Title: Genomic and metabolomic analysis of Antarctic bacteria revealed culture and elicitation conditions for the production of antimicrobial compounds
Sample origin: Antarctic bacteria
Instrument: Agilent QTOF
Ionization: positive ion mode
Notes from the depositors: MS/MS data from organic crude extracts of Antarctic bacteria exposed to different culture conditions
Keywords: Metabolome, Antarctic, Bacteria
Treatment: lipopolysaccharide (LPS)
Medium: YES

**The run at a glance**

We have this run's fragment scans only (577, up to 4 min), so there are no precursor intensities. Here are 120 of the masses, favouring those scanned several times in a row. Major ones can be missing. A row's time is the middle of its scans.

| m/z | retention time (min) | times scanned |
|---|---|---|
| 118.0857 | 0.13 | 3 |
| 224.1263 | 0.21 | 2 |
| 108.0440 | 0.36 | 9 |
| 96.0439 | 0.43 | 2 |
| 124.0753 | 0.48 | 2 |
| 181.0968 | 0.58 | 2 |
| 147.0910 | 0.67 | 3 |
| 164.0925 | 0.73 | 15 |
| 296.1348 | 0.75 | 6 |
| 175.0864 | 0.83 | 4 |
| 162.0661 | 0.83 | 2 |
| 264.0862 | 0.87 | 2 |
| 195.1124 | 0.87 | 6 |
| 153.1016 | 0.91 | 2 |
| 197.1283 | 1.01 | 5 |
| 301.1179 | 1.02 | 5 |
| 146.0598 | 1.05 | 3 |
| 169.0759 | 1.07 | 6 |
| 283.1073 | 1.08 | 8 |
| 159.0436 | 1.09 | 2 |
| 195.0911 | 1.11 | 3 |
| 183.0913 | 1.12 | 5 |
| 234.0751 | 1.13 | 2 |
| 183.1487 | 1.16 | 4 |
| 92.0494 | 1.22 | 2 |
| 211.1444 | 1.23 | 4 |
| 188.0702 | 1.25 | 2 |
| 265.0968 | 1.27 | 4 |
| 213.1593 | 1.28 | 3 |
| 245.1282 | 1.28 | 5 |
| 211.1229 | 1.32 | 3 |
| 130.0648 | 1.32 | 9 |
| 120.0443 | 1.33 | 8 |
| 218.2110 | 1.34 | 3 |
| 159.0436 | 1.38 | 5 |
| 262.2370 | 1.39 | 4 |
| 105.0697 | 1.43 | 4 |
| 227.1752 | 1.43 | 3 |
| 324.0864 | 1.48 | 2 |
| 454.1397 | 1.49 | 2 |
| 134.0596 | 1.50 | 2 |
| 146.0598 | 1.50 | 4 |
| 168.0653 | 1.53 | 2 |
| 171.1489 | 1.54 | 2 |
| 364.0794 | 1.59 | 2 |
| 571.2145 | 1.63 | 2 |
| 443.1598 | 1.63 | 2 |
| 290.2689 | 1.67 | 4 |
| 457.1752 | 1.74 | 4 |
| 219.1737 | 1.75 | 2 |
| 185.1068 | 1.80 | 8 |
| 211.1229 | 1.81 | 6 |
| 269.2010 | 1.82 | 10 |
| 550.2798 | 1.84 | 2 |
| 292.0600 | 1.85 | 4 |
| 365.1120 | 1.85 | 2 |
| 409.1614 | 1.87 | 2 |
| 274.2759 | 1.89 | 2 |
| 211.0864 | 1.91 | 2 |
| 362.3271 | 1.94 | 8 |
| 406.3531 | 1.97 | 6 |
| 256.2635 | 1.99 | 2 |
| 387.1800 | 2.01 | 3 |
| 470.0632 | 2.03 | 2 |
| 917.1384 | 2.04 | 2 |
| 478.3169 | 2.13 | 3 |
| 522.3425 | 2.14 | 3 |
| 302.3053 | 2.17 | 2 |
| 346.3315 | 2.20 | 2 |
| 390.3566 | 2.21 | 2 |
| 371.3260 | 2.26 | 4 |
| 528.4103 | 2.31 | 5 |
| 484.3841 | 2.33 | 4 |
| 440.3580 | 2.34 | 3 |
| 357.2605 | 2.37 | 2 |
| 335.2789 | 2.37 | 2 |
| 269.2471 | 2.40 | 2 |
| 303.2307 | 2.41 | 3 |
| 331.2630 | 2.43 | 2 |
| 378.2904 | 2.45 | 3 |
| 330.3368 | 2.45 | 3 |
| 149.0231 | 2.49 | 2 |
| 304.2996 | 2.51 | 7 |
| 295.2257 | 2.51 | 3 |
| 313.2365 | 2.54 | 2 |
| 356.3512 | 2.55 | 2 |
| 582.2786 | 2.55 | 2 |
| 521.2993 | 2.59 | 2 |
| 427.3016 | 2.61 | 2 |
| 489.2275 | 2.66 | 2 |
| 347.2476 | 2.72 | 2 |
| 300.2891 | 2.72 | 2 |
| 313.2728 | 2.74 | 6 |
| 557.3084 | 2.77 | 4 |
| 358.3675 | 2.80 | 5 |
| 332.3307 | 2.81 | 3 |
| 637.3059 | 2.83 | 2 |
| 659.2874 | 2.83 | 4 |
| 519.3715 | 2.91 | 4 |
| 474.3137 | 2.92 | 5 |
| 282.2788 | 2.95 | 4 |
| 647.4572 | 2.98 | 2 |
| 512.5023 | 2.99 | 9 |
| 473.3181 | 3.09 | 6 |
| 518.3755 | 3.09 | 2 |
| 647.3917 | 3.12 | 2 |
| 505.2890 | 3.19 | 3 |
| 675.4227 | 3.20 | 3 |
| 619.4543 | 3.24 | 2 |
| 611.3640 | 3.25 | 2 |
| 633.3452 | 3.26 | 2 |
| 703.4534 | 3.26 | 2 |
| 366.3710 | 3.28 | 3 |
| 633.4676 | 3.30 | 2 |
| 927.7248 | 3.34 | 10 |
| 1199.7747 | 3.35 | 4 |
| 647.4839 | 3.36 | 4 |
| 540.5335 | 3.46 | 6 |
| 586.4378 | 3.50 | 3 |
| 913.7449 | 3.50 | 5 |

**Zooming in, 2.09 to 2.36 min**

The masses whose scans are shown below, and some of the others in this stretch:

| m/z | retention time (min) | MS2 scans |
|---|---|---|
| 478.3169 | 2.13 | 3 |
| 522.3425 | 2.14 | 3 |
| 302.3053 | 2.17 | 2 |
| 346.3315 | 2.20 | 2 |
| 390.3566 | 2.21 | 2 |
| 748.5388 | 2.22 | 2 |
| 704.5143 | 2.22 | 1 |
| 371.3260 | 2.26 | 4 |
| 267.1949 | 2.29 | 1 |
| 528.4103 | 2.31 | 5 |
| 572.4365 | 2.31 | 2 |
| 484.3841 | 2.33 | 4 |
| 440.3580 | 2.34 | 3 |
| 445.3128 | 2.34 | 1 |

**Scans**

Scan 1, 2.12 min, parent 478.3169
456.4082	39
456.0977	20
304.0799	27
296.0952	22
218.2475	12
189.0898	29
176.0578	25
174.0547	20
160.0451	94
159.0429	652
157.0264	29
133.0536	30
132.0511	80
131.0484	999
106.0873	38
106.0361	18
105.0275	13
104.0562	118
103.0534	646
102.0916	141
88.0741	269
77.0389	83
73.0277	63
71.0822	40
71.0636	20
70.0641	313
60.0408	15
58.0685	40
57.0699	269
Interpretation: By mass alone: 88.0741 C4H10NO+, 77.0389 C6H5+, 73.0277 C3H5O2+, 70.0641 C4H8N+, 57.0699 C4H9+. Commonly read as 70.0641 (proline immonium), though other structures fit.

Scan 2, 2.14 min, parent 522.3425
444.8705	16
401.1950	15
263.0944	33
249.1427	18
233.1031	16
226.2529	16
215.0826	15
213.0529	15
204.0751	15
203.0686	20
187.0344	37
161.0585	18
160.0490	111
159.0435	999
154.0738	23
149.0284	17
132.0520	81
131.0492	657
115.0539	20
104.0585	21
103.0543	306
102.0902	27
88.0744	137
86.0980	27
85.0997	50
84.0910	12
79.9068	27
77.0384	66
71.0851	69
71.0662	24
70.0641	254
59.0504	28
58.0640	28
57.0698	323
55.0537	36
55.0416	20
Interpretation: By mass alone: 103.0543 C8H7+, 88.0744 C4H10NO+, 71.0851 C5H11+, 70.0641 C4H8N+, 57.0698 C4H9+. Commonly read as 70.0641 (proline immonium), though other structures fit.

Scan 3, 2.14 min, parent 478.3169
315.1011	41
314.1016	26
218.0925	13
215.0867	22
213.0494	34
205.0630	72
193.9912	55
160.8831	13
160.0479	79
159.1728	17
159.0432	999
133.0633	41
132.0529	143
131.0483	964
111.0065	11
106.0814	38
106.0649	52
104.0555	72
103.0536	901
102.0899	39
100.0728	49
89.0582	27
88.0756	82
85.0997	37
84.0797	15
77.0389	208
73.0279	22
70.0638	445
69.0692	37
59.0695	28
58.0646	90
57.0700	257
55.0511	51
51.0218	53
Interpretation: By mass alone: 106.0649 C7H8N+, 88.0756 C4H10NO+, 77.0389 C6H5+, 70.0638 C4H8N+, 58.0646 C3H8N+, 57.0700 C4H9+. Commonly read as 70.0638 (proline immonium), though other structures fit.

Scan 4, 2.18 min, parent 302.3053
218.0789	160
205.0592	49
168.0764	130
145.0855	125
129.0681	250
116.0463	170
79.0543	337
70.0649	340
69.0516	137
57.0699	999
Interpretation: Tentative composition C18H40NO2+.
Peak assignments: m/z 57.0699 C4H9+; m/z 79.0543 C6H7+

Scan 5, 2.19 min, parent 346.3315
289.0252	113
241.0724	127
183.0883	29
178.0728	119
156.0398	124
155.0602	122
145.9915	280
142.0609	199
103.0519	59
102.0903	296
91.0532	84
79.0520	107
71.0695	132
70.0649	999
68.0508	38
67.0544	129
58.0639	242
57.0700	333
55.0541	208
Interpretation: Tentatively 2-[2-(2-hydroxyethoxy)ethyl-tetradecylamino]ethanol, CCCCCCCCCCCCCCN(CCO)CCOCCO or a related isomer (C20H43NO3, [M+H]+). This scan alone may not settle the call.
Peak assignments: m/z 55.0541 C4H7+; m/z 57.0700 C4H9+; m/z 58.0639 C3H8N+; m/z 67.0544 C5H7+; m/z 70.0649 C4H8N+; m/z 91.0532 C7H7+; m/z 102.0903 C5H12NO+

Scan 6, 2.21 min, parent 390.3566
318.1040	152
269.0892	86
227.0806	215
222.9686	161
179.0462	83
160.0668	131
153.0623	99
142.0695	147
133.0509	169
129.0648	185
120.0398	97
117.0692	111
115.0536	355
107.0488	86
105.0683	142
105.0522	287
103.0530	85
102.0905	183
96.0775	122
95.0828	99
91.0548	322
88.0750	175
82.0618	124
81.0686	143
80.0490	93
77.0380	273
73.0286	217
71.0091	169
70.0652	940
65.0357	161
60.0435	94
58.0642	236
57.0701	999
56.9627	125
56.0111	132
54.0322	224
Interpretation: Ranked ion formulas (unconfirmed): C22H48NO4+, score 0.51. Under C22H48NO4+: peaks explained: 117.0692 C9H9+, 107.0488 C7H7O+, 105.0683 C8H9+, 103.0530 C8H7+, 91.0548 C7H7+, 81.0686 C6H9+, 77.0380 C6H5+, 73.0286 C3H5O2+, 57.0701 C4H9+.

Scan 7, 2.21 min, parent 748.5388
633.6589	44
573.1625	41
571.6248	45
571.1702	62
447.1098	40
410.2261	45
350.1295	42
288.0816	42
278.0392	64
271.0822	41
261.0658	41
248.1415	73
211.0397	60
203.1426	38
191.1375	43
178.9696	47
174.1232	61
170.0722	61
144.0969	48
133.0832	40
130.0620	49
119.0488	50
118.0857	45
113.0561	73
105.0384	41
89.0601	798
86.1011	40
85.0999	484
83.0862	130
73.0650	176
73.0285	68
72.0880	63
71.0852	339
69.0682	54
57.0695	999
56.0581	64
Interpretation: Tentatively CCCCCCCCCCOCCOCCOCCOCCOCCOCCOCCOCCOCCOCCOCCOCCOCCO or a related isomer (C36H74O14, [M+NH4]+). Class: Organooxygen compounds. This scan alone may not settle the call.
Structure candidates for C36H74O14 [M+NH4]+, most likely first: CCCCCCCCCCOCCOCCOCCOCCOCCOCCOCCOCCOCCOCCOCCOCCOCCO 0.30; not listed 0.70
Peak assignments: m/z 57.0695 C4H9+; m/z 69.0682 C5H9+; m/z 71.0852 C5H11+; m/z 73.0285 C3H5O2+; m/z 73.0650 C4H9O+; m/z 83.0862 C6H11+; m/z 85.0999 C6H13+; m/z 89.0601 C4H9O2+; m/z 119.0488 C8H7O+; m/z 211.0397 C13H7O3+; m/z 248.1415 C18H18N+; m/z 271.0822 C12H15O7+; m/z 350.1295 C10H24NO12+

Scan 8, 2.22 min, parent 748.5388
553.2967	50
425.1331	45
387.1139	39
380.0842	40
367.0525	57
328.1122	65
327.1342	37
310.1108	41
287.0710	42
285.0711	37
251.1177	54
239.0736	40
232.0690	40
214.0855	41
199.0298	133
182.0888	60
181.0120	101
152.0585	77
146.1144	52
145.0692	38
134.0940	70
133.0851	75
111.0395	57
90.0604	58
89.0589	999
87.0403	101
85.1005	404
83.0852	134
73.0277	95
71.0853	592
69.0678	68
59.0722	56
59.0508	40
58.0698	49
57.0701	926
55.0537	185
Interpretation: Tentatively CCCCCCCCCCOCCOCCOCCOCCOCCOCCOCCOCCOCCOCCOCCOCCOCCO or a related isomer (C36H74O14, [M+NH4]+). Class: Organooxygen compounds. This scan alone may not settle the call.
Structure candidates for C36H74O14 [M+NH4]+, most likely first: CCCCCCCCCCOCCOCCOCCOCCOCCOCCOCCOCCOCCOCCOCCOCCOCCO 0.30; not listed 0.70
Peak assignments: m/z 55.0537 C4H7+; m/z 57.0701 C4H9+; m/z 71.0853 C5H11+; m/z 73.0277 C3H5O2+; m/z 83.0852 C6H11+; m/z 85.1005 C6H13+; m/z 89.0589 C4H9O2+; m/z 133.0851 C6H13O3+; m/z 181.0120 C8H5O5+; m/z 214.0855 C13H12NO2+; m/z 239.0736 C8H15O8+; m/z 310.1108 C11H20NO9+

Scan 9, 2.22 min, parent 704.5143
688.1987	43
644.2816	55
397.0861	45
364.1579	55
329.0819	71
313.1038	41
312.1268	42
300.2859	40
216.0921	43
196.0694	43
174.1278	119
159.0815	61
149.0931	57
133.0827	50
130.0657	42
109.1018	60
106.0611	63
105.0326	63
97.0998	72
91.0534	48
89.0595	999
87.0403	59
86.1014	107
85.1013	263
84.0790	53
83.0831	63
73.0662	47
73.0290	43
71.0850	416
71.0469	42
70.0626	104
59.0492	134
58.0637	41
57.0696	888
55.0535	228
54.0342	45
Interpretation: Ion C34H74NO13+, likely [M+NH4]+ of C34H70O13; structure open. Class: Organooxygen compounds.
Structure candidates for C34H70O13 [M+NH4]+, most likely first: CCCCCCCCCCOCCOCCOCCOCCOCCOCCOCCOCCOCCOCCOCCOCCO 0.45; not listed 0.55
Peak assignments: m/z 55.0535 C4H7+; m/z 57.0696 C4H9+; m/z 59.0492 C3H7O+; m/z 71.0850 C5H11+; m/z 73.0290 C3H5O2+; m/z 85.1013 C6H13+; m/z 89.0595 C4H9O2+; m/z 91.0534 C7H7+; m/z 97.0998 C7H13+; m/z 105.0326 C7H5O+; m/z 109.1018 C8H13+; m/z 159.0815 C11H11O+; m/z 174.1278 C12H16N+; m/z 300.2859 C18H38NO2+; m/z 312.1268 C11H22NO9+; m/z 364.1579 C15H26NO9+

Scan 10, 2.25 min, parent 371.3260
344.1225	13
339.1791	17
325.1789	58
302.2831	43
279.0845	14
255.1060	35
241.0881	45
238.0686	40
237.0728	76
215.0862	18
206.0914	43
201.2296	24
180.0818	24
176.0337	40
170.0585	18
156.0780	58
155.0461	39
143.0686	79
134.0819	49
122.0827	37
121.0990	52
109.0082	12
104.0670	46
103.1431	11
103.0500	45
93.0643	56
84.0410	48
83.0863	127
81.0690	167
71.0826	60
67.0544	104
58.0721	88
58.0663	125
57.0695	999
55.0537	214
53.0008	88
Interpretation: Tentative composition C21H43N2O3+.
Peak assignments: m/z 53.0008 C3HO+; m/z 55.0537 C4H7+; m/z 57.0695 C4H9+; m/z 58.0663 C3H8N+; m/z 67.0544 C5H7+; m/z 81.0690 C6H9+; m/z 83.0863 C6H11+; m/z 93.0643 C2H9N2O2+; m/z 103.0500 C3H7N2O2+; m/z 134.0819 C5H12NO3+; m/z 143.0686 C7H11O3+

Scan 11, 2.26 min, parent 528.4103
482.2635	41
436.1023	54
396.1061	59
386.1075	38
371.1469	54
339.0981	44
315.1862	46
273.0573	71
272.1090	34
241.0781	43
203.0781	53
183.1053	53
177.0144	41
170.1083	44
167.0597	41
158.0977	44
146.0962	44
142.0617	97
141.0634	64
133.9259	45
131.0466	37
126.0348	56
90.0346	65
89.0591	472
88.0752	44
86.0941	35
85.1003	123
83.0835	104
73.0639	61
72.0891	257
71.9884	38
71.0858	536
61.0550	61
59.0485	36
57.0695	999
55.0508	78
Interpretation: Tentatively CCCCCCCCCCOCCOCCOCCOCCOCCOCCOCCOCCO or a related isomer (C26H54O9, [M+NH4]+).
Peak assignments: m/z 57.0695 C4H9+; m/z 71.0858 C5H11+; m/z 73.0639 C4H9O+; m/z 85.1003 C6H13+; m/z 89.0591 C4H9O2+

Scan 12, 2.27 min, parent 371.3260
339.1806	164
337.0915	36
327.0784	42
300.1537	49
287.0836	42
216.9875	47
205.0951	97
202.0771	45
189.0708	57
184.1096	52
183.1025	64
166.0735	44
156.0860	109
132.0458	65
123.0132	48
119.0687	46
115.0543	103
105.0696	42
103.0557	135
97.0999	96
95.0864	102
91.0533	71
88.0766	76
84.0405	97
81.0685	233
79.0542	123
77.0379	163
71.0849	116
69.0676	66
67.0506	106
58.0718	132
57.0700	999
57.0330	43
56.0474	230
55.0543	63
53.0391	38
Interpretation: Tentative composition C21H43N2O3+.
Peak assignments: m/z 55.0543 C4H7+; m/z 57.0330 C3H5O+; m/z 57.0700 C4H9+; m/z 71.0849 C5H11+; m/z 77.0379 C6H5+; m/z 79.0542 C6H7+; m/z 81.0685 C6H9+; m/z 88.0766 C4H10NO+; m/z 91.0533 C7H7+; m/z 95.0864 C7H11+; m/z 97.0999 C7H13+; m/z 105.0696 C8H9+; m/z 115.0543 C9H7+; m/z 119.0687 C5H11O3+; m/z 183.1025 C10H15O3+

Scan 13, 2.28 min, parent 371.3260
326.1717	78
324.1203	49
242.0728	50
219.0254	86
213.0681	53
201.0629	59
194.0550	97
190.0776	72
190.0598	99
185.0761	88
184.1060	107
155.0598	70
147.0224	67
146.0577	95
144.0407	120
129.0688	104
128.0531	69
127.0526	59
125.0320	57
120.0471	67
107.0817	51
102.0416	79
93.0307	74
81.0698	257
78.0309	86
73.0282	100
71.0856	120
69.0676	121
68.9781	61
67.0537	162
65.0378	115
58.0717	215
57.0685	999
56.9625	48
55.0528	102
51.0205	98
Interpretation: Composition C21H43N2O3+; not identified further. This scan alone may not settle the call.
Peak assignments: m/z 55.0528 C4H7+; m/z 57.0685 C4H9+; m/z 65.0378 C5H5+; m/z 67.0537 C5H7+; m/z 71.0856 C5H11+; m/z 73.0282 C3H5O2+; m/z 81.0698 C6H9+; m/z 107.0817 C3H11N2O2+; m/z 127.0526 C10H7+; m/z 129.0688 C10H9+

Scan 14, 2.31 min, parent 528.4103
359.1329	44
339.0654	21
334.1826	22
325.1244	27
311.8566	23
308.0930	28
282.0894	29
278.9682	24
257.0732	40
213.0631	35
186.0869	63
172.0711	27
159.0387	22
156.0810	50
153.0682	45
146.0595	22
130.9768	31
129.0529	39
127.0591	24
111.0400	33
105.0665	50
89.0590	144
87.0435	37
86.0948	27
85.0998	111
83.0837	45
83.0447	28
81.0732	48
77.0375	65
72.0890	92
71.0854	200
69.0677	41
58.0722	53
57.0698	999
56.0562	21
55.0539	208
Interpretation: Tentatively CCCCCCCCCCOCCOCCOCCOCCOCCOCCOCCOCCO or a related isomer (C26H54O9, [M+NH4]+). Class: Organooxygen compounds.
Peak assignments: m/z 55.0539 C4H7+; m/z 57.0698 C4H9+; m/z 71.0854 C5H11+; m/z 77.0375 C6H5+; m/z 83.0837 C6H11+; m/z 85.0998 C6H13+; m/z 89.0590 C4H9O2+; m/z 153.0682 C12H9+; m/z 156.0810 C11H10N+

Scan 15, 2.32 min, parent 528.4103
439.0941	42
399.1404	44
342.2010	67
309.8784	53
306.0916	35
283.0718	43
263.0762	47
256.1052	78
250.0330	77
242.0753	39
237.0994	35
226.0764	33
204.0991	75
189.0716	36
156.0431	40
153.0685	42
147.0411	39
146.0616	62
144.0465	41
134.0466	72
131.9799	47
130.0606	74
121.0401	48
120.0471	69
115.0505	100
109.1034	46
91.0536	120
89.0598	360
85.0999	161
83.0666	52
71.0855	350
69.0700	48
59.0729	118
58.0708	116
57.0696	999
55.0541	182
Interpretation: Tentatively CCCCCCCCCCOCCOCCOCCOCCOCCOCCOCCOCCO or a related isomer (C26H54O9, [M+NH4]+). Class: Organooxygen compounds.
Peak assignments: m/z 55.0541 C4H7+; m/z 57.0696 C4H9+; m/z 69.0700 C5H9+; m/z 71.0855 C5H11+; m/z 85.0999 C6H13+; m/z 89.0598 C4H9O2+; m/z 91.0536 C7H7+; m/z 153.0685 C12H9+

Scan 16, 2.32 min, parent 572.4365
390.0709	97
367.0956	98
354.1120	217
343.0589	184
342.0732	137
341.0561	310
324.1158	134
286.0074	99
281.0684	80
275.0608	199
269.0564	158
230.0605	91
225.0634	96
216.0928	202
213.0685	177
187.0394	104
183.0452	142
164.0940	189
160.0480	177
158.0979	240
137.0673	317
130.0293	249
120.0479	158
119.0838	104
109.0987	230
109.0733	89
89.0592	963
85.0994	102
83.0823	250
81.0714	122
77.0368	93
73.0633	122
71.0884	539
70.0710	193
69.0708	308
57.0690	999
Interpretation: Tentative composition C28H62NO10+.

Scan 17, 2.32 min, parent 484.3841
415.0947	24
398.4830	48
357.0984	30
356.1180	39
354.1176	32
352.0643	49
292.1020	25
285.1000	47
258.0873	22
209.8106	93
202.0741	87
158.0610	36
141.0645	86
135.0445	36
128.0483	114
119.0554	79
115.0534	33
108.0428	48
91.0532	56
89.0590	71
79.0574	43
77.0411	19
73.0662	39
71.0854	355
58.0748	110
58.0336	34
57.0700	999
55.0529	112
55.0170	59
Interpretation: Ion C24H54NO8+, likely [M+NH4]+ of C24H50O8; structure open. Class: Organooxygen compounds. This scan alone may not settle the call.
Structure candidates for C24H50O8 [M+NH4]+, most likely first: CCCCCCCCCCOCCOCCOCCOCCOCCOCCOCCO 0.39; not listed 0.61
Peak assignments: m/z 55.0170 C3H3O+; m/z 55.0529 C4H7+; m/z 57.0700 C4H9+; m/z 71.0854 C5H11+; m/z 89.0590 C4H9O2+; m/z 91.0532 C7H7+

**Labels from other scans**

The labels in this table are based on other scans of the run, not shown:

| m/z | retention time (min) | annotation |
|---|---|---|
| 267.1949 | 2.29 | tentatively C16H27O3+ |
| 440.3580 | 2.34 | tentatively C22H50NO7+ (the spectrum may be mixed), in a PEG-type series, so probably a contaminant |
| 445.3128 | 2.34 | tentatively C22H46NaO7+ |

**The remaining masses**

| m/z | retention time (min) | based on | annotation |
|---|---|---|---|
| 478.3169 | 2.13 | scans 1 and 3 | unknown |
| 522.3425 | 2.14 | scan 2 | unknown |
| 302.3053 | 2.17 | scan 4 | tentatively C18H40NO2+ |
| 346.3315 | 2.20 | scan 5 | tentatively 2-[2-(2-hydroxyethoxy)ethyl-tetradecylamino]ethanol or an isomer, C20H43NO3 [M+H]+, usually a lab contaminant |
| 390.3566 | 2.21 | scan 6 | unknown |
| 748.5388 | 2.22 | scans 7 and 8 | tentatively CCCCCCCCCCOCCOCCOCCOCCOCCOCCOCCOCCOCCOCCOCCOCCOCCO or an isomer, C36H74O14 [M+NH4]+, usually a lab contaminant |
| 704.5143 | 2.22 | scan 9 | probably C34H70O13 [M+NH4]+ |
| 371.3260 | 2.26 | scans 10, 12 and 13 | tentatively C21H43N2O3+ |
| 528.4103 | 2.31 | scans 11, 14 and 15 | tentatively CCCCCCCCCCOCCOCCOCCOCCOCCOCCOCCOCCO or an isomer, C26H54O9 [M+NH4]+, usually a lab contaminant |
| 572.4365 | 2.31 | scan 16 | tentatively C28H62NO10+, in a PEG-type series, so probably a contaminant |
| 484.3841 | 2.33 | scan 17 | probably C24H50O8 [M+NH4]+, in a PEG-type series, so probably a contaminant |